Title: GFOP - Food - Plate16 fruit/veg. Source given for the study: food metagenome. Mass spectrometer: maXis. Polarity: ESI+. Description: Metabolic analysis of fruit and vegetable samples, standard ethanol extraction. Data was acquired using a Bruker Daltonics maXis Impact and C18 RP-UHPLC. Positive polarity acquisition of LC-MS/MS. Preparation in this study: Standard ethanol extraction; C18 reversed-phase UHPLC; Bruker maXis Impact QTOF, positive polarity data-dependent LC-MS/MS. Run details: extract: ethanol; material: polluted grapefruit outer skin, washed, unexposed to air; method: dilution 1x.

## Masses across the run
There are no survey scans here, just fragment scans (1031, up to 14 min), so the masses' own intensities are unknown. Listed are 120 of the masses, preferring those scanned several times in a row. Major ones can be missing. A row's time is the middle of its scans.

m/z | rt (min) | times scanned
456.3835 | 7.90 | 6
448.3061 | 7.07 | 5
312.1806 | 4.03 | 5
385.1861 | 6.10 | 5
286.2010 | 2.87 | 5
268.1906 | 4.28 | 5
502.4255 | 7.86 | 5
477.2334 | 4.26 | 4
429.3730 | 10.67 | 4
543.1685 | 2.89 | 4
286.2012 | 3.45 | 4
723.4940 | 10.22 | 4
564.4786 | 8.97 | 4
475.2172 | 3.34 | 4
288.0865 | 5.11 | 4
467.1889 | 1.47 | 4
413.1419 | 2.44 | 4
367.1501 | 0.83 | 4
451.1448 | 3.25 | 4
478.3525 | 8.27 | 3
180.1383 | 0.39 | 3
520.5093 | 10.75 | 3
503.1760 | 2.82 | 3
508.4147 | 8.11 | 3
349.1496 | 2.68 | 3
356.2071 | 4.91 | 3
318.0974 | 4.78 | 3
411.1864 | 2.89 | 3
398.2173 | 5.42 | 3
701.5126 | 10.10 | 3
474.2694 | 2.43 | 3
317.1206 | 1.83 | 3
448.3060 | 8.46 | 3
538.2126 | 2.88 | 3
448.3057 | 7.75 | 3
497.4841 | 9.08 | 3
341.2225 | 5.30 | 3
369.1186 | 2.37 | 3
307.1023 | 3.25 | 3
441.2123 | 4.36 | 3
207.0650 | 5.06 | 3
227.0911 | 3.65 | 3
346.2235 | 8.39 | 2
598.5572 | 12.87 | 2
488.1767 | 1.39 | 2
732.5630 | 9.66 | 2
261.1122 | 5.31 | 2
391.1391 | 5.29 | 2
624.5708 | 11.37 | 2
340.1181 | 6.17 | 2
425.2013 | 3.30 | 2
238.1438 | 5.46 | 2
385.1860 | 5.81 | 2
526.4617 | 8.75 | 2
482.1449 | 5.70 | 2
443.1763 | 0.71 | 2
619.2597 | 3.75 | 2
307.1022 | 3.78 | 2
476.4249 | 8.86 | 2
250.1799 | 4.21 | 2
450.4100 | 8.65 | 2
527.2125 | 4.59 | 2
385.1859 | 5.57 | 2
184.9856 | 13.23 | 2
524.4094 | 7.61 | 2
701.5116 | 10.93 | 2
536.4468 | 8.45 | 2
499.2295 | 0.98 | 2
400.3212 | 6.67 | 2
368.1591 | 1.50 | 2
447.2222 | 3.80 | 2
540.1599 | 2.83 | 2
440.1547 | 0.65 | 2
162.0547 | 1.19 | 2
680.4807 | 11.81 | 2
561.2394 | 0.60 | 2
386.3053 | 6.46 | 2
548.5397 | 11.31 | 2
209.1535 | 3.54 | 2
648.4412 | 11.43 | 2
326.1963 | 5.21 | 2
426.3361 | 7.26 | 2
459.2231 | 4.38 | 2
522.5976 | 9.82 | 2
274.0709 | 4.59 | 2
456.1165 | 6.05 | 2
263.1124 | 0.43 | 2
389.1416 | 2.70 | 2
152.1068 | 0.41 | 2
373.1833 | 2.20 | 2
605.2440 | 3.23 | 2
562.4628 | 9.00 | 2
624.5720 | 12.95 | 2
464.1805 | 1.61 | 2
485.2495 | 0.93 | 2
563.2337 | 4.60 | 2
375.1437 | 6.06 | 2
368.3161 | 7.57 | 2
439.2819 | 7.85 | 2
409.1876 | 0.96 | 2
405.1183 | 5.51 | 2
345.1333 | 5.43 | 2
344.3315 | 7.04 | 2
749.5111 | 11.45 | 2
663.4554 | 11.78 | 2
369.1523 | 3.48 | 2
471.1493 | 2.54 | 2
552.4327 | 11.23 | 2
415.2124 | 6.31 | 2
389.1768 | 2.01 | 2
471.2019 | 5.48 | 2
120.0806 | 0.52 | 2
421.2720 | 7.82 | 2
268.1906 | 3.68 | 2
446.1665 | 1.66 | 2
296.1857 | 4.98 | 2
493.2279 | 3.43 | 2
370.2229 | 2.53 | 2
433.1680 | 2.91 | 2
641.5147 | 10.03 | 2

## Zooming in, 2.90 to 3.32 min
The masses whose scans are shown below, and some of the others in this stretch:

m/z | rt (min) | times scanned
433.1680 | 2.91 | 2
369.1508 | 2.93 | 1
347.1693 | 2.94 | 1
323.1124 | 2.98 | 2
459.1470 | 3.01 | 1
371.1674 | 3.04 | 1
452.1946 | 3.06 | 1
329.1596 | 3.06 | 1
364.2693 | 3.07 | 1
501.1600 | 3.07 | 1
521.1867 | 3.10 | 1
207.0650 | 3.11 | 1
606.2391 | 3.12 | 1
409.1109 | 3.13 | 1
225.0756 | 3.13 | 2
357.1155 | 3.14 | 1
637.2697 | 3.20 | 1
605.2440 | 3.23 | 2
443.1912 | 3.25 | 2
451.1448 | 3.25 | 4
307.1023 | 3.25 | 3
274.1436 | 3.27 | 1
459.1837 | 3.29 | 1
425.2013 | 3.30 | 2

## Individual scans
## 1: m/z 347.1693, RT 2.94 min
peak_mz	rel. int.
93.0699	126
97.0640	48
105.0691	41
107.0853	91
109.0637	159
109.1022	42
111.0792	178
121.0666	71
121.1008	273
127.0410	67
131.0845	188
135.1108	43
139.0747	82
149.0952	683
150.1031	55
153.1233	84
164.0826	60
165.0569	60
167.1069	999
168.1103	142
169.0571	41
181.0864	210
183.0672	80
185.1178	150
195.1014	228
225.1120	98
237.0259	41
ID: Ion C16H27O8+, likely [M+H]+ of C16H26O8; structure open. Estimated probability 0.81.
Possible structures for C16H26O8 [M+H]+ (probability):
  nepetaside, CC1COC(=O)C2C(C)C(OC3OC(CO)C(O)C(O)C3O)CC12 (0.12)
  Picrocrocinic acid, CC1=C(C(=O)O)C(C)(C)CC(OC2OC(CO)C(O)C(O)C2O)C1 (0.03)
  none of these (0.85)
Peak formulas, by exact mass:
  93.0699 C7H9+
  97.0640 C6H9O+
  105.0691 C8H9+
  107.0853 C8H11+
  109.0637 C7H9O+
  121.1008 C9H13+
  131.0845 C10H11+
  139.0747 C8H11O2+
  149.0952 C10H13O+ (loss of C6H14O7)
  167.1069 C10H15O2+ (loss of C6H12O6)
  181.0864 C10H13O3+ (loss of C6H14O5)
  185.1178 C10H17O3+ (loss of C6H10O5)
  195.1014 C11H15O3+ (loss of C5H12O5)
  225.1120 C12H17O4+ (loss of C4H10O4)

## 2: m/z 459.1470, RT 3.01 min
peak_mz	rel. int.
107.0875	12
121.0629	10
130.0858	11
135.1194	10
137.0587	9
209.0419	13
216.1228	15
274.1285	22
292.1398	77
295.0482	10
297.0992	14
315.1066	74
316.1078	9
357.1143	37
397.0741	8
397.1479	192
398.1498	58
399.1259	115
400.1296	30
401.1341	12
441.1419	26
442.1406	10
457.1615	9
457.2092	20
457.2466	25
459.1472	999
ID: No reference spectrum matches. Formula: undetermined. Losses from the precursor: C2H4O2 to 399.1259. Fragments with one fitting formula: 130.0858 C6H12NO2+.

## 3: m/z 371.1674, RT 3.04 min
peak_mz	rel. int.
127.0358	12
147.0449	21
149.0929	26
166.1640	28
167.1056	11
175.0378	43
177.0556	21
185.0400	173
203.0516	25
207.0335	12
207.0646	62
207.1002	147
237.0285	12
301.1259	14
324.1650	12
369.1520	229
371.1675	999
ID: Ion formula probably C16H28NaO8+. A better scan would help confirm this.

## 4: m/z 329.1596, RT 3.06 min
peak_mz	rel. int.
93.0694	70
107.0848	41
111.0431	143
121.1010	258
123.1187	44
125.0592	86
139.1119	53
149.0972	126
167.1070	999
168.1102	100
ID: Composition C16H25O7+; not identified further. Estimated probability 0.97.
Peak formulas, by exact mass:
  93.0694 C7H9+
  107.0848 C8H11+
  111.0431 C6H7O2+
  121.1010 C9H13+
  125.0592 C7H9O2+
  139.1119 C9H15O+ (loss of C7H10O6)
  167.1070 C10H15O2+ (loss of C6H10O5)

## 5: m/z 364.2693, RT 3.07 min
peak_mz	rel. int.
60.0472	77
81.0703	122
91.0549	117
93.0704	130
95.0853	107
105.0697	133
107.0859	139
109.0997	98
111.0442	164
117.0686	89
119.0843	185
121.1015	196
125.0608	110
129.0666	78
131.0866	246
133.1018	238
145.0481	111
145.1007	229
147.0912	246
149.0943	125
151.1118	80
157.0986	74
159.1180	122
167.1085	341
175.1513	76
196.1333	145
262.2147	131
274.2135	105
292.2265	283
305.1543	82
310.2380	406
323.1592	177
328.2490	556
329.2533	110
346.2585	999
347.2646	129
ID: Ion C18H38NO6+, likely [M+H]+ of C18H37NO6; structure open. Estimated probability 0.95.
Possible structures for C18H37NO6 [M+H]+ (probability):
  OCCCC(O)CCCCCCCCC(O)C1NC(CO)C(O)C1O (0.22)
  OCCCC(O)C(O)CCCCCCCCC1NC(CO)C(O)C1O (0.03)
  OCCCCC(O)CCC(O)CCCCCC1NC(CO)C(O)C1O (in silico) (0.03)
  OCCCCC(O)CCCCCCCC(O)C1NC(CO)C(O)C1O (in silico) (0.03)
  none of these (0.69)
Peak formulas, by exact mass:
  81.0703 C6H9+
  91.0549 C7H7+
  93.0704 C7H9+
  95.0853 C7H11+
  105.0697 C8H9+
  107.0859 C8H11+
  111.0442 C6H7O2+
  121.1015 C9H13+
  133.1018 C10H13+
  145.1007 C11H13+
  151.1118 C10H15O+
  196.1333 C11H18NO2+
  292.2265 C18H30NO2+
  310.2380 C18H32NO3+ (loss of 3 H2O)
  328.2490 C18H34NO4+ (loss of 2 H2O)
  346.2585 C18H36NO5+ (loss of H2O)

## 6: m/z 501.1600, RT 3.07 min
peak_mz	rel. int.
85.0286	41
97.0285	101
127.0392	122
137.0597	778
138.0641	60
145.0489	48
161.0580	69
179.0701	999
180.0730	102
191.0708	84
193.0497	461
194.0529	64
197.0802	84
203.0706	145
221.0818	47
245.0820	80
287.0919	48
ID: Ion C22H29O13+, likely [M+H]+ of C22H28O13; structure open. Estimated probability 0.82.
Peak formulas, by exact mass:
  85.0286 C4H5O2+
  97.0285 C5H5O2+
  127.0392 C6H7O3+
  137.0597 C8H9O2+
  145.0489 C6H9O4+
  179.0701 C10H11O3+
  191.0708 C11H11O3+
  193.0497 C10H9O4+
  197.0802 C10H13O4+
  203.0706 C12H11O3+
  287.0919 C16H15O5+

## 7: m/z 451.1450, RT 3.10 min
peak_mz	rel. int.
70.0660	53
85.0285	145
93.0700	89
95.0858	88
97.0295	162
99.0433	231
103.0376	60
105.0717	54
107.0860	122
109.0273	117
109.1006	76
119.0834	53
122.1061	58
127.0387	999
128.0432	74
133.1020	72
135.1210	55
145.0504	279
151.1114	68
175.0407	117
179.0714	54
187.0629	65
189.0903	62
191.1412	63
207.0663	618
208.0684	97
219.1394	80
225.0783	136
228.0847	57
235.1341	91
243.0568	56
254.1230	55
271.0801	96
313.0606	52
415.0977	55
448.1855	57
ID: Ion C18H27O13+, likely [M+H]+ of C18H26O13; structure open. Estimated probability 0.80.
Possible structures for C18H26O13 [M+H]+ (probability):
  Cc1occc(=O)c1OC1OC(CO)C(OC2OC(CO)C(O)C(O)C2O)C(O)C1O (0.35)
  none of these (0.65)
Peak formulas, by exact mass:
  85.0285 C4H5O2+
  93.0700 C7H9+
  95.0858 C7H11+
  99.0433 C5H7O2+
  107.0860 C8H11+
  109.1006 C8H13+
  127.0387 C6H7O3+
  133.1020 C10H13+
  151.1114 C10H15O+
  189.0903 C12H13O2+
  271.0801 C12H15O7+ (loss of C6H12O6)

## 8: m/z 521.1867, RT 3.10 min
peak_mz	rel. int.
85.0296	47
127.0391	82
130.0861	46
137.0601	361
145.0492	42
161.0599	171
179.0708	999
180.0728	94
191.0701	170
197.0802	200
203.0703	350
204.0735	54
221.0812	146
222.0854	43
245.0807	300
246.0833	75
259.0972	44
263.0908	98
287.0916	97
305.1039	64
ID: Ion C22H33O14+, likely [M+H]+ of C22H32O14; structure open. Estimated probability 0.95.
Peak formulas, by exact mass:
  127.0391 C6H7O3+
  137.0601 C8H9O2+
  145.0492 C6H9O4+
  161.0599 C10H9O2+
  179.0708 C10H11O3+
  191.0701 C11H11O3+
  197.0802 C10H13O4+
  203.0703 C12H11O3+
  221.0812 C12H13O4+
  245.0807 C14H13O4+
  263.0908 C14H15O5+

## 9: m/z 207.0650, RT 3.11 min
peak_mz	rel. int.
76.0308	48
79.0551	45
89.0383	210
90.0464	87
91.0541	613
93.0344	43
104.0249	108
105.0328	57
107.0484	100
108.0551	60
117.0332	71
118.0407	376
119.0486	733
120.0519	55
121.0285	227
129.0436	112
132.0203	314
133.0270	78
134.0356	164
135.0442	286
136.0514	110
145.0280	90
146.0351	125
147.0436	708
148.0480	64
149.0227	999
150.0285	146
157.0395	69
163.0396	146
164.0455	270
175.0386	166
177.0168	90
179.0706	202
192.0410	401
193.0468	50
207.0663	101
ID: Composition C11H11O4+; not identified further. Estimated probability 1.00. Likely class: Cinnamic acids and derivatives.
Peak formulas, by exact mass:
  79.0551 C6H7+ (loss of C5H4O4)
  89.0383 C7H5+ (loss of C4H6O4)
  91.0541 C7H7+ (loss of C4H4O4)
  93.0344 C6H5O+ (loss of C5H6O3)
  104.0249 C7H4O+•
  105.0328 C7H5O+ (loss of C4H6O3)
  107.0484 C7H7O+ (loss of C4H4O3)
  117.0332 C8H5O+ (loss of C3H6O3)
  118.0407 C8H6O+•
  119.0486 C8H7O+ (loss of C3H4O3)
  121.0285 C7H5O2+ (loss of C4H6O2)
  134.0356 C8H6O2+•
  135.0442 C8H7O2+ (loss of C3H4O2)
  136.0514 C8H8O2+•
  145.0280 C9H5O2+ (loss of C2H6O2)
  146.0351 C9H6O2+•
  147.0436 C9H7O2+ (loss of C2H4O2)
  149.0227 C8H5O3+ (loss of C3H6O)
  163.0396 C9H7O3+ (loss of C2H4O)
  175.0386 C10H7O3+ (loss of CH4O)
  179.0706 C10H11O3+ (loss of CO)
  192.0410 C10H8O4+•
  207.0663 C11H11O4+ (precursor)

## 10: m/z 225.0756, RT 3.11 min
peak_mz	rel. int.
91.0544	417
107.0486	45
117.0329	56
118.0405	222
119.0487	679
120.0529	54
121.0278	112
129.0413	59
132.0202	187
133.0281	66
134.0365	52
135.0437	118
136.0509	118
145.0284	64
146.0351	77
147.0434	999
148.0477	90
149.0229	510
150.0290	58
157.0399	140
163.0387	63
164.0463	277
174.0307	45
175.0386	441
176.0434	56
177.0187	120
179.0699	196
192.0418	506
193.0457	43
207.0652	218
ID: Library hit: Sinapic acid; C11H12O5; [M+H]+; c1(O)c(OC)cc(C=CC(=O)O)cc1OC.
Peak formulas, by exact mass:
  91.0544 C7H7+ benzyl/tropylium
  107.0486 C7H7O+ (loss of C4H6O4)
  117.0329 C8H5O+ (loss of C3H8O4)
  118.0405 C8H6O+•
  119.0487 C8H7O+ (loss of C3H6O4)
  121.0278 C7H5O2+ (loss of C4H8O3)
  135.0437 C8H7O2+ (loss of C3H6O3)
  145.0284 C9H5O2+
  147.0434 C9H7O2+ coumaroyl acylium
  149.0229 C8H5O3+ (loss of C3H8O2)
  163.0387 C9H7O3+ caffeoyl acylium
  164.0463 C9H8O3+•
  175.0386 C10H7O3+
  177.0187 C9H5O4+
  179.0699 C10H11O3+ (loss of CH2O2)
  192.0418 C10H8O4+•
  207.0652 C11H11O4+ (loss of H2O)

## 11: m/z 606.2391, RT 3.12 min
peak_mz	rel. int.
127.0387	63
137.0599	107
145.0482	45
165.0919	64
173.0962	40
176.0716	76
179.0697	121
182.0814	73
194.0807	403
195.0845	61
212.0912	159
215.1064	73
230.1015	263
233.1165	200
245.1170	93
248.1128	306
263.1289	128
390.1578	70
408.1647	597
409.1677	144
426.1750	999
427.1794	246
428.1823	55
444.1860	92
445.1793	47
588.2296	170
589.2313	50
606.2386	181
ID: Ion formula probably C26H40NO15+. Estimated probability 0.83.
Peak formulas, by exact mass:
  127.0387 C6H7O3+
  137.0599 C8H9O2+
  173.0962 C12H13O+
  179.0697 C10H11O3+
  182.0814 C9H12NO3+
  194.0807 C10H12NO3+
  212.0912 C10H14NO4+
  215.1064 C14H15O2+
  230.1015 C10H16NO5+
  233.1165 C14H17O3+
  245.1170 C15H17O3+
  248.1128 C10H18NO6+
  408.1647 C20H26NO8+ (loss of C6H14O7)
  426.1750 C20H28NO9+ (loss of C6H12O6)
  444.1860 C20H30NO10+ (loss of C6H10O5)
  588.2296 C26H38NO14+ (loss of H2O)
  606.2386 C26H40NO15+ (precursor)

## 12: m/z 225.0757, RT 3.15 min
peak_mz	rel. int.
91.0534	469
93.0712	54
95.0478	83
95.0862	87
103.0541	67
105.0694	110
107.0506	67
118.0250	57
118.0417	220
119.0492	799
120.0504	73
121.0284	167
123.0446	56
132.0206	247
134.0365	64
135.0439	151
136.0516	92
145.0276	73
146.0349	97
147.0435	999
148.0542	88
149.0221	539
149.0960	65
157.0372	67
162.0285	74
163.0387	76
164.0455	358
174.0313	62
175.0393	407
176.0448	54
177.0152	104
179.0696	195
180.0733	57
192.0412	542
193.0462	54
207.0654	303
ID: [M+H]+ of C11H12O5. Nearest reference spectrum Sinapic acid, COc1cc(C=CC(=O)O)cc(OC)c1O; the fit is partial, so an isomer is as likely. (Cinnamic acids and derivatives).
Peak formulas, by exact mass:
  91.0534 C7H7+ (loss of C4H6O5)
  103.0541 C8H7+ (loss of C3H6O5)
  118.0417 C8H6O+•
  119.0492 C8H7O+ (loss of C3H6O4)
  121.0284 C7H5O2+ (loss of C4H8O3)
  123.0446 C7H7O2+ (loss of C4H6O3)
  135.0439 C8H7O2+ (loss of C3H6O3)
  145.0276 C9H5O2+
  147.0435 C9H7O2+ (loss of C2H6O3)
  163.0387 C9H7O3+ (loss of C2H6O2)
  175.0393 C10H7O3+
  179.0696 C10H11O3+ (loss of CH2O2)
  192.0412 C10H8O4+•
  207.0654 C11H11O4+ (loss of H2O)

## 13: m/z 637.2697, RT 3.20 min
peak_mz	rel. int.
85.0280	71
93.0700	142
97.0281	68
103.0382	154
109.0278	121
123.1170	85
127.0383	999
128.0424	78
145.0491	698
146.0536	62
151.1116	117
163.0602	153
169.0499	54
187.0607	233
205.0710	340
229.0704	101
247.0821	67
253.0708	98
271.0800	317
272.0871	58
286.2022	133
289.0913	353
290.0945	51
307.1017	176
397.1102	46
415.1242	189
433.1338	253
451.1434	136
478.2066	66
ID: Ion C28H45O16+, likely [M+H]+ of C28H44O16; structure open. Estimated probability 0.82.
Peak formulas, by exact mass:
  85.0280 C4H5O2+
  93.0700 C7H9+
  97.0281 C5H5O2+
  103.0382 C4H7O3+
  109.0278 C6H5O2+
  123.1170 C9H15+
  127.0383 C6H7O3+
  145.0491 C6H9O4+
  151.1116 C10H15O+
  163.0602 C6H11O5+
  169.0499 C8H9O4+
  187.0607 C8H11O5+
  205.0710 C8H13O6+
  229.0704 C10H13O6+
  253.0708 C12H13O6+
  271.0800 C12H15O7+
  289.0913 C12H17O8+
  307.1017 C12H19O9+
  415.1242 C18H23O11+
  433.1338 C18H25O12+
  451.1434 C18H27O13+ (loss of C10H18O3)

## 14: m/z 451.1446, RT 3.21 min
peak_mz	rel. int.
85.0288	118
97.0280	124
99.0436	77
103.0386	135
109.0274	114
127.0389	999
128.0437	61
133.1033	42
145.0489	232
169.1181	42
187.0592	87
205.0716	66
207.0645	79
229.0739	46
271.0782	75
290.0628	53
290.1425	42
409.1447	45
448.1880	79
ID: Composition C18H27O13+; not identified further. Estimated probability 1.00.
Peak formulas, by exact mass:
  85.0288 C4H5O2+
  97.0280 C5H5O2+
  99.0436 C5H7O2+
  103.0386 C4H7O3+
  109.0274 C6H5O2+
  127.0389 C6H7O3+
  145.0489 C6H9O4+
  187.0592 C8H11O5+
  207.0645 C11H11O4+

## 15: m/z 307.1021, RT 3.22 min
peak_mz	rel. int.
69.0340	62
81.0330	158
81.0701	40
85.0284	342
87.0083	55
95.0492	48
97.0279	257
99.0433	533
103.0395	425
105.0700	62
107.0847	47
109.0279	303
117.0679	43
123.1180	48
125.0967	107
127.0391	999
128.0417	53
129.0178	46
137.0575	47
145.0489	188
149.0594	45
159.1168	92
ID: Composition C12H19O9+; not identified further. Estimated probability 1.00.
Peak formulas, by exact mass:
  69.0340 C4H5O+
  81.0330 C5H5O+
  81.0701 C6H9+
  85.0284 C4H5O2+
  87.0083 C3H3O3+
  95.0492 C6H7O+
  97.0279 C5H5O2+
  99.0433 C5H7O2+
  103.0395 C4H7O3+
  105.0700 C8H9+
  107.0847 C8H11+
  109.0279 C6H5O2+ (loss of C6H14O7)
  125.0967 C8H13O+ (loss of C4H6O8)
  127.0391 C6H7O3+ (loss of C6H12O6)
  129.0178 C5H5O4+ (loss of C7H14O5)
  145.0489 C6H9O4+ (loss of C6H10O5)
  149.0594 C9H9O2+

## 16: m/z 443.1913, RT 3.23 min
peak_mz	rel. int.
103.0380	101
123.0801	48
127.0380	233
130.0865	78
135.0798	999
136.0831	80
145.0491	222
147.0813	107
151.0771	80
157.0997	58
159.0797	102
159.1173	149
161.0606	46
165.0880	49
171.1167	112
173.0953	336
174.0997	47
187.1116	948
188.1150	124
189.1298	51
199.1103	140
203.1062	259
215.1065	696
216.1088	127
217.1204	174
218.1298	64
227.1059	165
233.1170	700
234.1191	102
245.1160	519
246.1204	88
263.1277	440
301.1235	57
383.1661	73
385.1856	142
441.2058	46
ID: Ion C21H31O10+, likely [M+H]+ of C21H30O10; structure open. Estimated probability 0.97. Likely class: Prenol lipids.
Possible structures for C21H30O10 [M+H]+ (probability):
  CC(C=CC1(O)C(C)=CC(=O)CC1(C)COC1OC(CO)C(O)C(O)C1O)=CC(=O)O (0.08)
  CC(C=CC1(O)C(COC2OC(CO)C(O)C(O)C2O)=CC(=O)CC1(C)C)=CC(=O)O (0.05)
  none of these (0.87)
Peak formulas, by exact mass:
  103.0380 C4H7O3+
  123.0801 C8H11O+
  127.0380 C6H7O3+
  135.0798 C9H11O+
  145.0491 C6H9O4+
  147.0813 C10H11O+
  159.0797 C11H11O+
  159.1173 C12H15+
  171.1167 C13H15+
  173.0953 C12H13O+
  187.1116 C13H15O+
  203.1062 C13H15O2+
  215.1065 C14H15O2+
  227.1059 C15H15O2+
  233.1170 C14H17O3+
  245.1160 C15H17O3+ (loss of C6H14O7)
  263.1277 C15H19O4+ (loss of C6H12O6)
  385.1856 C19H29O8+ (loss of C2H2O2)

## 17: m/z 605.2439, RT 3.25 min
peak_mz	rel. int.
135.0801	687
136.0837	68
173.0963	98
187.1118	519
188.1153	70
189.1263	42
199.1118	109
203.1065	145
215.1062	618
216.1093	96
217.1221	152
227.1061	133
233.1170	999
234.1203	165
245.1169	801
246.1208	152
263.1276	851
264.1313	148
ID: Composition C27H41O15+; not identified further. Estimated probability 1.00. Likely class: Prenol lipids.
Peak formulas, by exact mass:
  135.0801 C9H11O+
  173.0963 C12H13O+
  187.1118 C13H15O+
  189.1263 C13H17O+
  199.1118 C14H15O+
  203.1065 C13H15O2+
  215.1062 C14H15O2+
  217.1221 C14H17O2+
  227.1061 C15H15O2+
  233.1170 C14H17O3+
  245.1169 C15H17O3+
  263.1276 C15H19O4+

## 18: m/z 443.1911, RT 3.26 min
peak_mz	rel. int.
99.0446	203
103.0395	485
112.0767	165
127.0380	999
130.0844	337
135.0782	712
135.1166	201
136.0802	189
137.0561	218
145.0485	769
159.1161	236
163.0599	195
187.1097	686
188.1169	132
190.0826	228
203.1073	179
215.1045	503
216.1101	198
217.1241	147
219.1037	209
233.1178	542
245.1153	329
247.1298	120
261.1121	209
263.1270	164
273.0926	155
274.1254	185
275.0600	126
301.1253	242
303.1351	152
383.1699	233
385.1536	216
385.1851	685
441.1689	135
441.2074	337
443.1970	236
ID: Composition C21H31O10+; not identified further. A better scan would help confirm this.

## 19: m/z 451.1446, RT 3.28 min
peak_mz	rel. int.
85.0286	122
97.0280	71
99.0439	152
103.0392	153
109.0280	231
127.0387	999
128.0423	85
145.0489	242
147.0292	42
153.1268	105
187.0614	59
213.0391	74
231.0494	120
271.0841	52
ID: Composition C18H27O13+; not identified further. Estimated probability 1.00.
Peak formulas, by exact mass:
  85.0286 C4H5O2+
  97.0280 C5H5O2+
  99.0439 C5H7O2+
  103.0392 C4H7O3+
  109.0280 C6H5O2+
  127.0387 C6H7O3+
  145.0489 C6H9O4+
  147.0292 C5H7O5+
  153.1268 C10H17O+
  213.0391 C9H9O6+
  231.0494 C9H11O7+

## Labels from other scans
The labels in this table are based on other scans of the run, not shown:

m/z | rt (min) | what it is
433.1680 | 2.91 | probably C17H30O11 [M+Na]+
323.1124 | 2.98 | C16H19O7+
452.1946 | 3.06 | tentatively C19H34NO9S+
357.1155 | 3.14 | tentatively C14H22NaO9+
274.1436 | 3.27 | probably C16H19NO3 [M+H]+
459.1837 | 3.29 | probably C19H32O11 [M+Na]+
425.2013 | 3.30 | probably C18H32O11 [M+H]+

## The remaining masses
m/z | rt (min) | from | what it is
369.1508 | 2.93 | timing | probably [M+Na]+ of the molecule that gives 347.1693 (C16H26O8)
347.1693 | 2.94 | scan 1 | probably C16H26O8 [M+H]+
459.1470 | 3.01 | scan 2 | unassigned
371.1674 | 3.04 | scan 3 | tentatively C16H28NaO8+
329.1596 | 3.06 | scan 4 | C16H25O7+
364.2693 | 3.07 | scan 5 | probably C18H37NO6 [M+H]+
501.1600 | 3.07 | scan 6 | probably C22H28O13 [M+H]+
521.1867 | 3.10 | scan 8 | probably C22H32O14 [M+H]+
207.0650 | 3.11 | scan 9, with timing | probably [M+H-H2O]+ of the molecule that gives 225.0756 (putatively Sinapic acid)
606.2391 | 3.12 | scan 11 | tentatively C26H40NO15+
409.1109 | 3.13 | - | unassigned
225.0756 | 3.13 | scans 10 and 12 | putatively Sinapic acid, C11H12O5 [M+H]+
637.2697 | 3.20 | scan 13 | probably C28H44O16 [M+H]+
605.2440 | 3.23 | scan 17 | C27H41O15+
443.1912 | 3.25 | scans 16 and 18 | probably C21H30O10 [M+H]+
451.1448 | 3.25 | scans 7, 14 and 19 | probably C18H26O13 [M+H]+
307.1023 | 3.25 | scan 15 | C12H19O9+

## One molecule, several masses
- At 2.94 min, 2 masses probably come from one molecule, C16H26O8: 347.1693 [M+H]+ and 369.1508 [M+Na]+.
- At 3.13 min, 2 masses probably come from one molecule, putatively Sinapic acid (C11H12O5): 225.0756 [M+H]+ and 207.0650 [M+H-H2O]+.